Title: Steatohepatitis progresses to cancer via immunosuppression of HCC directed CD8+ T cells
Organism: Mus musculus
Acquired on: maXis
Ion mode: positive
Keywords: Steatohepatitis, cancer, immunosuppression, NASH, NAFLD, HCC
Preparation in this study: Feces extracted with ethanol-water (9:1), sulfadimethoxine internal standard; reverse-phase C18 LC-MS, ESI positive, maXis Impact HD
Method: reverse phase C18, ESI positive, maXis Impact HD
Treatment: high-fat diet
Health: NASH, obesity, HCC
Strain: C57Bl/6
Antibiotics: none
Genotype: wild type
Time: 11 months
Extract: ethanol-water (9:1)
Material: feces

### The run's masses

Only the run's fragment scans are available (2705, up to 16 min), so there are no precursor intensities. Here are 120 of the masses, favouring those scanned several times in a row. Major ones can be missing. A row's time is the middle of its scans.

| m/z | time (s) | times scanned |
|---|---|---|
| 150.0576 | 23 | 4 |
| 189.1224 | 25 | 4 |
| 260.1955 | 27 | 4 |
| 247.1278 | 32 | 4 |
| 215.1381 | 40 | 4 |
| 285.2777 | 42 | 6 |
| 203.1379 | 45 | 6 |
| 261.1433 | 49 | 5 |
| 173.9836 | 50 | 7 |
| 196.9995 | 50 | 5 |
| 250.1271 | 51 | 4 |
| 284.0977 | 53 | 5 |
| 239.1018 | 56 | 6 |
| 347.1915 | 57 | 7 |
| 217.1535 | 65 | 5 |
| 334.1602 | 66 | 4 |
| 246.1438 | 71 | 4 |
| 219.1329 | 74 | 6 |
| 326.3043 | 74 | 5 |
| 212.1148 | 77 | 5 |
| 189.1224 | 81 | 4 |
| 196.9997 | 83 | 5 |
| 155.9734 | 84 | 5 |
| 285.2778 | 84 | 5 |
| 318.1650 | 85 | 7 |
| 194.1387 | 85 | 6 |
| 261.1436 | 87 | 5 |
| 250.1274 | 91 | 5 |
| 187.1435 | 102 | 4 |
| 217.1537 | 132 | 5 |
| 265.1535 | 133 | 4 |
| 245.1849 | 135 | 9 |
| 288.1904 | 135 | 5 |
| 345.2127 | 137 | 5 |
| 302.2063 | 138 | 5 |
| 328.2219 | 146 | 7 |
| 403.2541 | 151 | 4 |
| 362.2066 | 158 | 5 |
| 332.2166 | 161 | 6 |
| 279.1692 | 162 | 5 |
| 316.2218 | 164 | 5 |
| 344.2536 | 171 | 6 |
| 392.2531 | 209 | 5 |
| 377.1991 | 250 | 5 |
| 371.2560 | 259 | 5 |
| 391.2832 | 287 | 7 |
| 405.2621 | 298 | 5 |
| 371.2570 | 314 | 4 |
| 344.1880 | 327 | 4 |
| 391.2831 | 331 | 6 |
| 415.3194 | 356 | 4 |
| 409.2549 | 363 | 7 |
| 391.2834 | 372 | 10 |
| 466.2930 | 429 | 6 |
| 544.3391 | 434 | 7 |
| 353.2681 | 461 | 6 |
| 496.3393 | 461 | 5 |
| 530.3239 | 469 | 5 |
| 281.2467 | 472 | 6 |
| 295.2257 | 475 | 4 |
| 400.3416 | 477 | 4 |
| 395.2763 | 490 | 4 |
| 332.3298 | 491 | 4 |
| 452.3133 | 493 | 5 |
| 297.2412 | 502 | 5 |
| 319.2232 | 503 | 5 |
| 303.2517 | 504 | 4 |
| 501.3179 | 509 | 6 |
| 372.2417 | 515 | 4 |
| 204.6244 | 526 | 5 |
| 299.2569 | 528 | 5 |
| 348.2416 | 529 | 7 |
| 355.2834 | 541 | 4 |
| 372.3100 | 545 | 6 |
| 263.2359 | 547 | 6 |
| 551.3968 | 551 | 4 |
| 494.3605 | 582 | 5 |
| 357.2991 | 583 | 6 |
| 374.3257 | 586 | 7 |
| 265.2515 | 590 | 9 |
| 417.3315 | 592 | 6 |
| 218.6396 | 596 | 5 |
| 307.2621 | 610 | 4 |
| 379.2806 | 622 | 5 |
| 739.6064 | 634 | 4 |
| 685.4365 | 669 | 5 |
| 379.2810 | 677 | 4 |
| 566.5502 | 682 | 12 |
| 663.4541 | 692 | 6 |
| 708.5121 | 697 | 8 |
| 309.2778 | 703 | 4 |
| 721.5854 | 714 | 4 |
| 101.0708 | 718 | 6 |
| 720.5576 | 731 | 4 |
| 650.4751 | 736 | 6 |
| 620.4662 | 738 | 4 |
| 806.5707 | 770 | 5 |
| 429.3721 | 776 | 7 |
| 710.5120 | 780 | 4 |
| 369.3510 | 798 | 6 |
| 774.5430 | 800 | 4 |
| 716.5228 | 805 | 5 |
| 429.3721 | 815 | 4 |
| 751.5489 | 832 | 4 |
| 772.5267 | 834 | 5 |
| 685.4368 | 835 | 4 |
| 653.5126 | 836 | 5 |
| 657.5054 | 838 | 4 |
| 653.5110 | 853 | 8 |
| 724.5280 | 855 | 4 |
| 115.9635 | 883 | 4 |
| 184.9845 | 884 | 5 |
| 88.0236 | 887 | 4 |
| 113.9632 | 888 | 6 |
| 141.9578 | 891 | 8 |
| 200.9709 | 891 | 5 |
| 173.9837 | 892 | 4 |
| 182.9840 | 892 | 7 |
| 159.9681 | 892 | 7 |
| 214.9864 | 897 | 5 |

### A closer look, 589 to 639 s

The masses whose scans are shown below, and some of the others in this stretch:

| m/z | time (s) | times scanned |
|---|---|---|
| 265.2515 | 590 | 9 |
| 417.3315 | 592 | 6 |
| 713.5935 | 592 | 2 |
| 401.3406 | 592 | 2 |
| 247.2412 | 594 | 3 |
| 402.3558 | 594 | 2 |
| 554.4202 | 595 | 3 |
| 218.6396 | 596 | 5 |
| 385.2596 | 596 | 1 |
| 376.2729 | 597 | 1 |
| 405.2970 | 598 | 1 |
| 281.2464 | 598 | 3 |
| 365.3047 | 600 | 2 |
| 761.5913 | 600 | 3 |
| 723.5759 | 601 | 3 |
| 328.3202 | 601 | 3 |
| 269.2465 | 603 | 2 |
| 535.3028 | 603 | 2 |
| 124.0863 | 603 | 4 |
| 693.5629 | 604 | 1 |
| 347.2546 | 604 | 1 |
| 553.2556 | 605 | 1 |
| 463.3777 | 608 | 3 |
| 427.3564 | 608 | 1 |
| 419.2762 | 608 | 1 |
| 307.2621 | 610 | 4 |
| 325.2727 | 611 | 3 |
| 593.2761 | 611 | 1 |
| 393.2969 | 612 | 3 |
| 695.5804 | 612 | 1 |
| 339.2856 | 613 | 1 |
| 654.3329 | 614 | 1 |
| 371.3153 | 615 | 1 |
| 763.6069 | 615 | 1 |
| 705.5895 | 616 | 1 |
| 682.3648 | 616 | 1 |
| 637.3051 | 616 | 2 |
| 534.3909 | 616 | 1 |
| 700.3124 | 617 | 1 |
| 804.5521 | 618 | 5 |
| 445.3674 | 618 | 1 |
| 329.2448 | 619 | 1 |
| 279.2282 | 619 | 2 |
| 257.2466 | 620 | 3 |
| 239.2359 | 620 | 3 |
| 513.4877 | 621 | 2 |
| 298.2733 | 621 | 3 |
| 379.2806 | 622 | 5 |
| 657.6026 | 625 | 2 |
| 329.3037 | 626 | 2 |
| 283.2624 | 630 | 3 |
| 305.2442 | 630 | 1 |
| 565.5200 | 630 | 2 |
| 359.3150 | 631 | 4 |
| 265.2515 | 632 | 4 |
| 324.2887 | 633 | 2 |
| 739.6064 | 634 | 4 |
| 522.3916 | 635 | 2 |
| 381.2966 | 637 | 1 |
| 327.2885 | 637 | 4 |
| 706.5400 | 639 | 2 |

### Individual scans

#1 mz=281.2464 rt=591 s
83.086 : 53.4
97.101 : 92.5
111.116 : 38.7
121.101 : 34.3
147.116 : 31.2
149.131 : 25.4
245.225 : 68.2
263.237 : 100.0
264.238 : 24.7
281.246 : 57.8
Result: Likely formula C18H32O2 ([M+H]+, ion C18H33O2+). Confidence 0.81. Likely class: Fatty Acyls.
Assigned peaks:
83.086 C6H11+
97.101 C7H13+
111.116 C8H15+
121.101 C9H13+
147.116 C11H15+
149.131 C11H17+
245.225 C18H29+
263.237 C18H31O+
281.246 precursor

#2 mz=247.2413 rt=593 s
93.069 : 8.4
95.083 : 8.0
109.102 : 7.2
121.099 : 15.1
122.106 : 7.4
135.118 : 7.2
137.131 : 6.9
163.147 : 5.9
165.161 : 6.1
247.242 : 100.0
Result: Composition C18H31+; not identified further. Possibly formed in the source.

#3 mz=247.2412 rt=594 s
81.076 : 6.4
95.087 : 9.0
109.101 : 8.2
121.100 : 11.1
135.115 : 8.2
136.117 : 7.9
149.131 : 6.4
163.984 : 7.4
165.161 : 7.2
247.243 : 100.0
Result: Tentative composition C18H31+. A better scan would help confirm this.

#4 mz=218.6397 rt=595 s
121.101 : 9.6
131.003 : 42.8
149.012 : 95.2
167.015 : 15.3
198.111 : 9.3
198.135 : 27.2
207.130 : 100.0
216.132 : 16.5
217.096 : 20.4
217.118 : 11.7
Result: No annotation.

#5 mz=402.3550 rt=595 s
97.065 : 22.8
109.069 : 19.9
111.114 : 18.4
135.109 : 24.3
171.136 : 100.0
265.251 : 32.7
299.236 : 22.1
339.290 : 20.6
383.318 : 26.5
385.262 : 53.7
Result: No annotation.

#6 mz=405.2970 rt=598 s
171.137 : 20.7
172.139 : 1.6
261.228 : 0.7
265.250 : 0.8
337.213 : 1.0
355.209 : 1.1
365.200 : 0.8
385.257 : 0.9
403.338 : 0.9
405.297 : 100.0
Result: Tentative formulas, best first: C25H41O4+ 0.09.

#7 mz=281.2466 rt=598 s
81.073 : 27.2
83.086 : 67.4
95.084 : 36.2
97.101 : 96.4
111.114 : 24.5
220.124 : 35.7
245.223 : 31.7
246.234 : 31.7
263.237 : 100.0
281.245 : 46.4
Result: Composition C18H33O2+; not identified further.

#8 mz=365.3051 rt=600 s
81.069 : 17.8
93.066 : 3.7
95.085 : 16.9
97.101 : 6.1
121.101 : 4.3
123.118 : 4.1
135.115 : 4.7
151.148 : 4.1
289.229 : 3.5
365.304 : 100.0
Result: Composition C23H41O3+; not identified further.

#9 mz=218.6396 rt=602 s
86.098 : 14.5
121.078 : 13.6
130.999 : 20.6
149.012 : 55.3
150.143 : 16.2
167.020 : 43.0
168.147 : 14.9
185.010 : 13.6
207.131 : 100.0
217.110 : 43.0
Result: Unknown.

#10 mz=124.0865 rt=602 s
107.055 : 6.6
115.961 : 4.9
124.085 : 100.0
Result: Tentative composition C6H10N3+. A better scan would help confirm this.

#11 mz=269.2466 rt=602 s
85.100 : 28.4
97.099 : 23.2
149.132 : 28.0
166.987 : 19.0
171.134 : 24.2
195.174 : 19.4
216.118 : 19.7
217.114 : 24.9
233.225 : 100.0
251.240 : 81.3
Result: Composition C17H33O2+; not identified further. Some main peaks are unassigned, so the spectrum may be mixed.

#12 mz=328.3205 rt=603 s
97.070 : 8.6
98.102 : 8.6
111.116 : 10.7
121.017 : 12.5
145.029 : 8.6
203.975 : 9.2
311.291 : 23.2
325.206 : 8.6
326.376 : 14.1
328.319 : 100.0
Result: Composition C20H42NO2+; not identified further.

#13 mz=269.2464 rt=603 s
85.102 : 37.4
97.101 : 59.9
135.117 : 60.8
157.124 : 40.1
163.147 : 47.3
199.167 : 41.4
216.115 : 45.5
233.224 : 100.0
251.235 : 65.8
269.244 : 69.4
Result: Precursor loses H2O to 251.235, 2 H2O to 233.224. Tentative formulas, best first: C17H33O2+ 0.86. The first would be C17H32O2 as [M+H]+. Assuming C17H33O2+: fragments: 251.235 C17H31O+, 233.224 C17H29+, 199.167 C12H23O2+, 135.117 C10H15+, 97.101 C7H13+.

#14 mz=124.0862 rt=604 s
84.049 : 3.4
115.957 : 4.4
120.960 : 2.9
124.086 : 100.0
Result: Tentative composition C6H10N3+.

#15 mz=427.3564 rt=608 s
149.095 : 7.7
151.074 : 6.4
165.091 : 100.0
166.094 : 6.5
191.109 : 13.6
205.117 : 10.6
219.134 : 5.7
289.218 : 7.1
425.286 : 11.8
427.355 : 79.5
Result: Likely formula C29H46O2 ([M+H]+, ion C29H47O2+). Confidence 0.91. Likely class: Prenol lipids.
Assigned peaks:
149.095 C10H13O+
151.074 C9H11O2+
165.091 C10H13O2+
427.355 precursor
Structure candidates for C29H46O2 [M+H]+, most likely first:
CC(C)=CCCC(C)=CCCC(C)CCCC1(C)CCc2c(C)c(O)c(C)c(C)c2O1 32%
Cc1c(C)c2c(c(C)c1O)CCC(C)(CCCC(C)CC=CC(C)C=CCC(C)C)O2 10%
C=CC(C(C)CCC=C(C)CCCC(C)C)C1(C)CCc2c(C)c(O)c(C)c(C)c2O1 9%
not listed 49%

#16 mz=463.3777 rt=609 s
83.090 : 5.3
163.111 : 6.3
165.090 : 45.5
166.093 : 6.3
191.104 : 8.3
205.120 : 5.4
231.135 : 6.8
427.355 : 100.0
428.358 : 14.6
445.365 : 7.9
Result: Tentatively Cc1c(C)c2c(c(C)c1O)CCC(C)(CCCC(C)CCCC(C)(O)CCCC(C)(C)O)O2 or a related isomer (C29H50O4, [M+H]+). Confidence 0.51. Likely class: Prenol lipids.
Assigned peaks:
163.111 C11H15O+
165.090 C10H13O2+
427.355 C29H47O2+
445.365 C29H49O3+
Structure candidates for C29H50O4 [M+H]+, most likely first:
Cc1c(C)c2c(c(C)c1O)CCC(C)(CCCC(C)CCCC(C)(O)CCCC(C)(C)O)O2 37%
CC1=C(C)C(=O)C(CCC(C)(O)CCCC(C)CCCC(C)CCCC(C)(C)O)=C(C)C1=O 10%
Cc1c(C)c2c(c(C)c1O)CCC(C)(CCCC(C)CC(O)CC(C)CCCC(C)(C)O)O2 9%
Cc1c(C)c2c(c(C)c1O)CC(O)C(C)(CCCC(C)CCCC(C)CCCC(C)CO)O2 (in silico) 4%
not listed 40%

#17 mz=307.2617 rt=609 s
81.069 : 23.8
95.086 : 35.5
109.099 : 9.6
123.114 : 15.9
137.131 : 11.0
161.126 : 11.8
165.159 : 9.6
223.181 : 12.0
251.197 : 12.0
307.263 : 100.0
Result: Composition C20H35O2+; not identified further.

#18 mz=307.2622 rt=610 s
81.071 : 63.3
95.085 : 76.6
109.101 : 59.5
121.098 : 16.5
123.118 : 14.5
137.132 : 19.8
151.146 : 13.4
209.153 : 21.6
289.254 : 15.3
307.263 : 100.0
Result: Likely formula C20H34O2 ([M+H]+, ion C20H35O2+). Confidence 0.77.
Assigned peaks:
81.071 C6H9+
95.085 C7H11+
109.101 C8H13+
137.132 C10H17+
209.153 C13H21O2+
289.254 C20H33O+
307.263 precursor

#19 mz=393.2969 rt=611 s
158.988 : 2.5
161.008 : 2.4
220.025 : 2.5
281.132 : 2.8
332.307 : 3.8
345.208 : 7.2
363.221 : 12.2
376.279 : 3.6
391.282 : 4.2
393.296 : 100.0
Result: Tentative composition C22H42NaO4+. This ion alone may not settle the call.

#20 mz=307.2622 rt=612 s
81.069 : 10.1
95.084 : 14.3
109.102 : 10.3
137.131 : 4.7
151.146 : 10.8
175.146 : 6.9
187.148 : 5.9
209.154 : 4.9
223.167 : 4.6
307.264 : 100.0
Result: Composition C20H35O2+; not identified further.

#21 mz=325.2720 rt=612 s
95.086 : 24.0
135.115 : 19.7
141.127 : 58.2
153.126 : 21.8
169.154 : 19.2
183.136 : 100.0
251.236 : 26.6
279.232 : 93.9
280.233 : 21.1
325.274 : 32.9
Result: Likely formula C20H36O3 ([M+H]+, ion C20H37O3+). Confidence 0.85.
Assigned peaks:
95.086 C7H11+
141.127 C9H17O+
153.126 C10H17O+
183.136 C11H19O2+
251.236 C17H31O+
279.232 C18H31O2+
325.274 precursor

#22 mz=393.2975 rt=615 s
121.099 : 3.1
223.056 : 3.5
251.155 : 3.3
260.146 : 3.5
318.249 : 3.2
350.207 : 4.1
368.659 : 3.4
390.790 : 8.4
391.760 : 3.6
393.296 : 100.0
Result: Composition C22H42NaO4+; not identified further. This ion alone may not settle the call.

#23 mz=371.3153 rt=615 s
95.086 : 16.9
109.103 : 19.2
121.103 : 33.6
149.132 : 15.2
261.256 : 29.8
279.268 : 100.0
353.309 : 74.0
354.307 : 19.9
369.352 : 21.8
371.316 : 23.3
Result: Composition C22H43O4+; not identified further.

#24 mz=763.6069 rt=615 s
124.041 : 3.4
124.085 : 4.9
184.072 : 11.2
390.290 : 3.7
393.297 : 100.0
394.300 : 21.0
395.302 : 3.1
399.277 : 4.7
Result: Tentative composition C44H84NaO8+. A better scan would help confirm this. Confidence 0.64.

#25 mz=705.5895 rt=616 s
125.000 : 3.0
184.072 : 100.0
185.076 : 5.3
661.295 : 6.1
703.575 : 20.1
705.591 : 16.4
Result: SM 34:0;O2, C39H81N2O6P, [M+H]+; sphingomyelin by its class-specific fragments. Only the total of carbons and double bonds is known.
Assigned peaks:
184.072 C5H15NO4P+
705.591 precursor

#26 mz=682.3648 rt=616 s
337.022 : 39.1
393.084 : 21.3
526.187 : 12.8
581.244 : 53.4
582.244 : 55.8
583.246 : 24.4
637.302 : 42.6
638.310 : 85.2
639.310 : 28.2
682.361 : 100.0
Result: Formula only (level 4): C37H44FN9O3, [M+H]+.
Assigned peaks:
526.187 C27H23FN8O3+•
581.244 C31H30FN8O3+
582.244 C31H31FN8O3+•
637.302 C35H38FN8O3+
638.310 C35H39FN8O3+•
682.361 precursor

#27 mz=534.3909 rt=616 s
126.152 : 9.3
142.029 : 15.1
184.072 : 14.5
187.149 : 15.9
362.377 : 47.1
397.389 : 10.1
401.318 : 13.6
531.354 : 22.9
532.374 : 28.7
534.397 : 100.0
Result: No confident match or formula.

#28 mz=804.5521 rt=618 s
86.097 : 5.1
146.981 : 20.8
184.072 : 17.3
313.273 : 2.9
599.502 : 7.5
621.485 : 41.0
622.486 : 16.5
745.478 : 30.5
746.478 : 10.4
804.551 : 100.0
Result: A weak lead: PC 36:4, C44H80NO8P, [M+Na]+. Confidence 0.60.
Assigned peaks:
86.097 C5H12N+
146.981 C2H5NaO4P+
313.273 C19H37O3+
745.478 C41H71NaO8P+
746.478 C41H72NaO8P+•
804.551 precursor

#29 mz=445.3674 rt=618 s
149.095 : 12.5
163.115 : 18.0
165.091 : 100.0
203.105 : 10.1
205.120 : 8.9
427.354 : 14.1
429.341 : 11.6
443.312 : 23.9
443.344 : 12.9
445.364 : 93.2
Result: Composition C29H49O3+; not identified further. Confidence 0.98. Likely class: Prenol lipids.
Assigned peaks:
149.095 C10H13O+
165.091 C10H13O2+
203.105 C13H15O2+
427.354 C29H47O2+
445.364 precursor

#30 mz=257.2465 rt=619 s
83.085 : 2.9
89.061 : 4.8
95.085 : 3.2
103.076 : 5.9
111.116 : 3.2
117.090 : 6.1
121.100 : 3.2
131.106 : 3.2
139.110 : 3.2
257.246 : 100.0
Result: Composition C16H33O2+; not identified further. Confidence 1.00. Likely class: Fatty Acyls. Possibly formed in the source.
Assigned peaks:
83.085 C6H11+
95.085 C7H11+
103.076 C5H11O2+
111.116 C8H15+
117.090 C6H13O2+
121.100 C9H13+
131.106 C7H15O2+
139.110 C9H15O+
257.246 precursor

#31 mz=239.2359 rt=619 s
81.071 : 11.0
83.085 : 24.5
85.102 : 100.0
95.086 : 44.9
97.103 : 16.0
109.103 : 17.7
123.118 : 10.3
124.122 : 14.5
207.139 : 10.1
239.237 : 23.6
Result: Likely formula C16H32O2 ([M+H-H2O]+, ion C16H31O+). Confidence 0.85. Likely class: Fatty Acyls. A better scan would help confirm this.
Assigned peaks:
81.071 C6H9+
83.085 C6H11+
85.102 C6H13+
95.086 C7H11+
239.237 precursor
Structure candidates for C16H32O2 [M+H-H2O]+, most likely first:
Palmitic acid, CCCCCCCCCCCCCCCC(=O)O 42%
2,3-dimethyltetradecanoic acid, CCCCCCCCCCCC(C)C(C)C(=O)O 3%
not listed 55%

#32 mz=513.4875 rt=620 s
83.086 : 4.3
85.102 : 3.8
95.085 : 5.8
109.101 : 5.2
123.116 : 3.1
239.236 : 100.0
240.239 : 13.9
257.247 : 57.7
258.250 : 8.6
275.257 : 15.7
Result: Appears at about the same time as scan 31, and the two masses fit one molecule, C16H32O2, as [M+H-H2O]+ there and [2M+H]+ here. That would make the ion C32H65O4+.
Assigned peaks:
83.086 C6H11+
95.085 C7H11+
109.101 C8H13+
239.236 C16H31O+
257.247 C16H33O2+
275.257 C16H35O3+

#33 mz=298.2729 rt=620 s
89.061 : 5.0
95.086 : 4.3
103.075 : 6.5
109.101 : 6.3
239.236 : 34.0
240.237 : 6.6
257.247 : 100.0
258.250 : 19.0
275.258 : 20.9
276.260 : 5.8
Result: Composition C18H36NO2+; not identified further. Confidence 0.95.
Assigned peaks:
95.086 C7H11+
103.075 C5H11O2+
109.101 C8H13+
239.236 C16H31O+
257.247 C16H33O2+

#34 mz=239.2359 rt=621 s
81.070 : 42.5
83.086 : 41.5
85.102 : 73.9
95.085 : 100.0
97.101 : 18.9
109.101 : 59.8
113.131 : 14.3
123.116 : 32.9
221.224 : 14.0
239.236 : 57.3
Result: Composition C16H31O+; not identified further. Confidence 1.00. Likely class: Fatty Acyls. Possibly formed in the source.
Assigned peaks:
81.070 C6H9+
83.086 C6H11+
85.102 C6H13+
95.085 C7H11+
97.101 C7H13+
109.101 C8H13+
113.131 C8H17+
123.116 C9H15+
239.236 precursor

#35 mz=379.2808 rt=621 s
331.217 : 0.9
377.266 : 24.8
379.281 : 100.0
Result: Tentative composition C21H40NaO4+. A better scan would help confirm this.

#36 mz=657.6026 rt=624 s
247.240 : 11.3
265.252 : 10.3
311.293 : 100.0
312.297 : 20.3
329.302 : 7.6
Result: Composition C40H81O6+; not identified further. Confidence 0.99. Likely class: Fatty Acyls.
Assigned peaks:
247.240 C18H31+
265.252 C18H33O+
311.293 C20H39O2+
329.302 C20H41O3+

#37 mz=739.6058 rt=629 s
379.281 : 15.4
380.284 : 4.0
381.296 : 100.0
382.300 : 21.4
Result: Composition C42H84NaO8+; not identified further. Confidence 0.96.

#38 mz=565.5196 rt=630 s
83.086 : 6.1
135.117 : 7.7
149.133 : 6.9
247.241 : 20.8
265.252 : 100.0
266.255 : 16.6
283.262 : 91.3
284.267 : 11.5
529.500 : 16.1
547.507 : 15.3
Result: Composition C36H69O4+; not identified further. Confidence 1.00. Likely class: Fatty Acyls.
Assigned peaks:
83.086 C6H11+
135.117 C10H15+
149.133 C11H17+
247.241 C18H31+
265.252 C18H33O+
283.262 C18H35O2+
529.500 C36H65O2+
547.507 C36H67O3+

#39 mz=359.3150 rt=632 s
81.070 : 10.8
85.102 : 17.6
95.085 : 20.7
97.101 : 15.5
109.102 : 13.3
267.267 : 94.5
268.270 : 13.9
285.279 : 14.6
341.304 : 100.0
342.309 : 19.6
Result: C21H42O4, [M+H]+: MG 18:0 or an isomer (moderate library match). Compound class: monoacylglycerol.
Assigned peaks:
81.070 C6H9+
85.102 C6H13+
95.085 C7H11+
97.101 C7H13+
109.102 C8H13+
267.267 C18H35O+
285.279 C18H37O2+
341.304 C21H41O3+

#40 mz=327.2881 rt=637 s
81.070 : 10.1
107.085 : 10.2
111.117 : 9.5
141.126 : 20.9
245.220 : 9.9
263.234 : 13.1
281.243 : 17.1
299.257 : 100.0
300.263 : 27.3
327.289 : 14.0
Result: Likely formula C20H38O3 ([M+H]+, ion C20H39O3+). Confidence 0.96.
Assigned peaks:
81.070 C6H9+
107.085 C8H11+
111.117 C8H15+
141.126 C9H17O+
299.257 C18H35O3+
327.289 precursor
Structure candidates for C20H38O3 [M+H]+, most likely first:
ethyl 10-oxooctadecanoate, CCCCCCCCC(=O)CCCCCCCCC(=O)OCC 25%
not listed 75%

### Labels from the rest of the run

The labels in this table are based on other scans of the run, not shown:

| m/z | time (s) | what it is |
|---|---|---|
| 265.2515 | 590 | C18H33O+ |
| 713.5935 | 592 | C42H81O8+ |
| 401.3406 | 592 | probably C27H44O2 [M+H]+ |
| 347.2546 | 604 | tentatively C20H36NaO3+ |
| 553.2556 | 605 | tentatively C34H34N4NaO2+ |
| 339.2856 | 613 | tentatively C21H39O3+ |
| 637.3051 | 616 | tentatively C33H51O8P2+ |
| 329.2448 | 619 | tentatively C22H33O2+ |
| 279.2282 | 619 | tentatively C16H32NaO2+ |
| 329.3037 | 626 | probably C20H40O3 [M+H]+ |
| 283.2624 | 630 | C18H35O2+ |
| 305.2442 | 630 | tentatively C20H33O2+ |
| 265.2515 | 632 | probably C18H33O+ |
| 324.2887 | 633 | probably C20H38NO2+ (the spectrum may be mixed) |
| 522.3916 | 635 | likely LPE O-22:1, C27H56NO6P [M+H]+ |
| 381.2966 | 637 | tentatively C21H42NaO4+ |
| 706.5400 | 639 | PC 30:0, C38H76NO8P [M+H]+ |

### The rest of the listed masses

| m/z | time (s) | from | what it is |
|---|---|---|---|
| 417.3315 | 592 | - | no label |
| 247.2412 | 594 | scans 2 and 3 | probably C18H31+ |
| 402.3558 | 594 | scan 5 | no label |
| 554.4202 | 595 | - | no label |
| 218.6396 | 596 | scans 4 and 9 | no label |
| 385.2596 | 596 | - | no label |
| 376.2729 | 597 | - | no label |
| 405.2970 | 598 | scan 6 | no label |
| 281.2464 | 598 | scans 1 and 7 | probably C18H32O2 [M+H]+ |
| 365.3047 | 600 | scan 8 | probably C23H41O3+ |
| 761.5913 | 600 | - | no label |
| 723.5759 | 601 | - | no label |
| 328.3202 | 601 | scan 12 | probably C20H42NO2+ |
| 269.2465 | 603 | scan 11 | probably C17H33O2+ (the spectrum may be mixed) |
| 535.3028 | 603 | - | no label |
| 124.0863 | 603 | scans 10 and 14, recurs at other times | tentatively C6H10N3+ (perhaps background, or a peak's tail) |
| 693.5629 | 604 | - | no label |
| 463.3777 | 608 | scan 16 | tentatively Cc1c(C)c2c(c(C)c1O)CCC(C)(CCCC(C)CCCC(C)(O)CCCC(C)(C)O)O2 or an isomer, C29H50O4 [M+H]+ |
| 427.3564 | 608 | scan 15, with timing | probably [M+H-2H2O]+ of the molecule that gives 463.3777 (C29H50O4) |
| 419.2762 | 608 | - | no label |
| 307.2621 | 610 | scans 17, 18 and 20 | probably C20H34O2 [M+H]+ |
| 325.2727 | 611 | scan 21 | probably C20H36O3 [M+H]+ |
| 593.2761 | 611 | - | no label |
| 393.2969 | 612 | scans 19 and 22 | tentatively C22H42NaO4+ |
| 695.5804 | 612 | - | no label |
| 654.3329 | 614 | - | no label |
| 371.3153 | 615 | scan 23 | probably C22H43O4+ |
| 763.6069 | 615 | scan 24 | tentatively C44H84NaO8+ |
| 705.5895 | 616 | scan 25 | SM 34:0;O2, C39H81N2O6P [M+H]+ |
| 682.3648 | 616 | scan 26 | probably C37H44FN9O3 [M+H]+ |
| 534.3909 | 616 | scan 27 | no label |
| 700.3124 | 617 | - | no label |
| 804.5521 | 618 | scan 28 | tentatively PC 36:4, C44H80NO8P [M+Na]+ |
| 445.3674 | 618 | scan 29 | C29H49O3+ |
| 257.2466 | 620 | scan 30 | C16H33O2+ |
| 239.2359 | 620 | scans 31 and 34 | probably C16H32O2 [M+H-H2O]+ |
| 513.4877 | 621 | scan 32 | C32H65O4+ |
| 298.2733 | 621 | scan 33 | C18H36NO2+ |
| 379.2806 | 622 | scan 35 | tentatively C21H40NaO4+ |
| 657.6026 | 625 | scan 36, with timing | probably [2M+H]+ of the molecule that gives 329.3037 (C20H40O3) |
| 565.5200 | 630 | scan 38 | C36H69O4+ |
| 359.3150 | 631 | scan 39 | tentatively MG 18:0 or an isomer, C21H42O4 [M+H]+ |
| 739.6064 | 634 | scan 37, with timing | probably [2M+Na]+ of the molecule that gives 359.3150 (tentatively MG 18:0 or an isomer) |
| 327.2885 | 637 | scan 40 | probably C20H38O3 [M+H]+ |

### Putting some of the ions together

- At 608 s, 2 masses probably come from one molecule, tentatively Cc1c(C)c2c(c(C)c1O)CCC(C)(CCCC(C)CCCC(C)(O)CCCC(C)(C)O)O2 or an isomer (C29H50O4): 463.3777 [M+H]+ and 427.3564 [M+H-2H2O]+.
- At 626 s, 2 masses probably come from one molecule, C20H40O3: 329.3037 [M+H]+ and 657.6026 [2M+H]+.
- At 631 s, 2 masses probably come from one molecule, tentatively MG 18:0 or an isomer (C21H42O4): 359.3150 [M+H]+ and 739.6064 [2M+Na]+.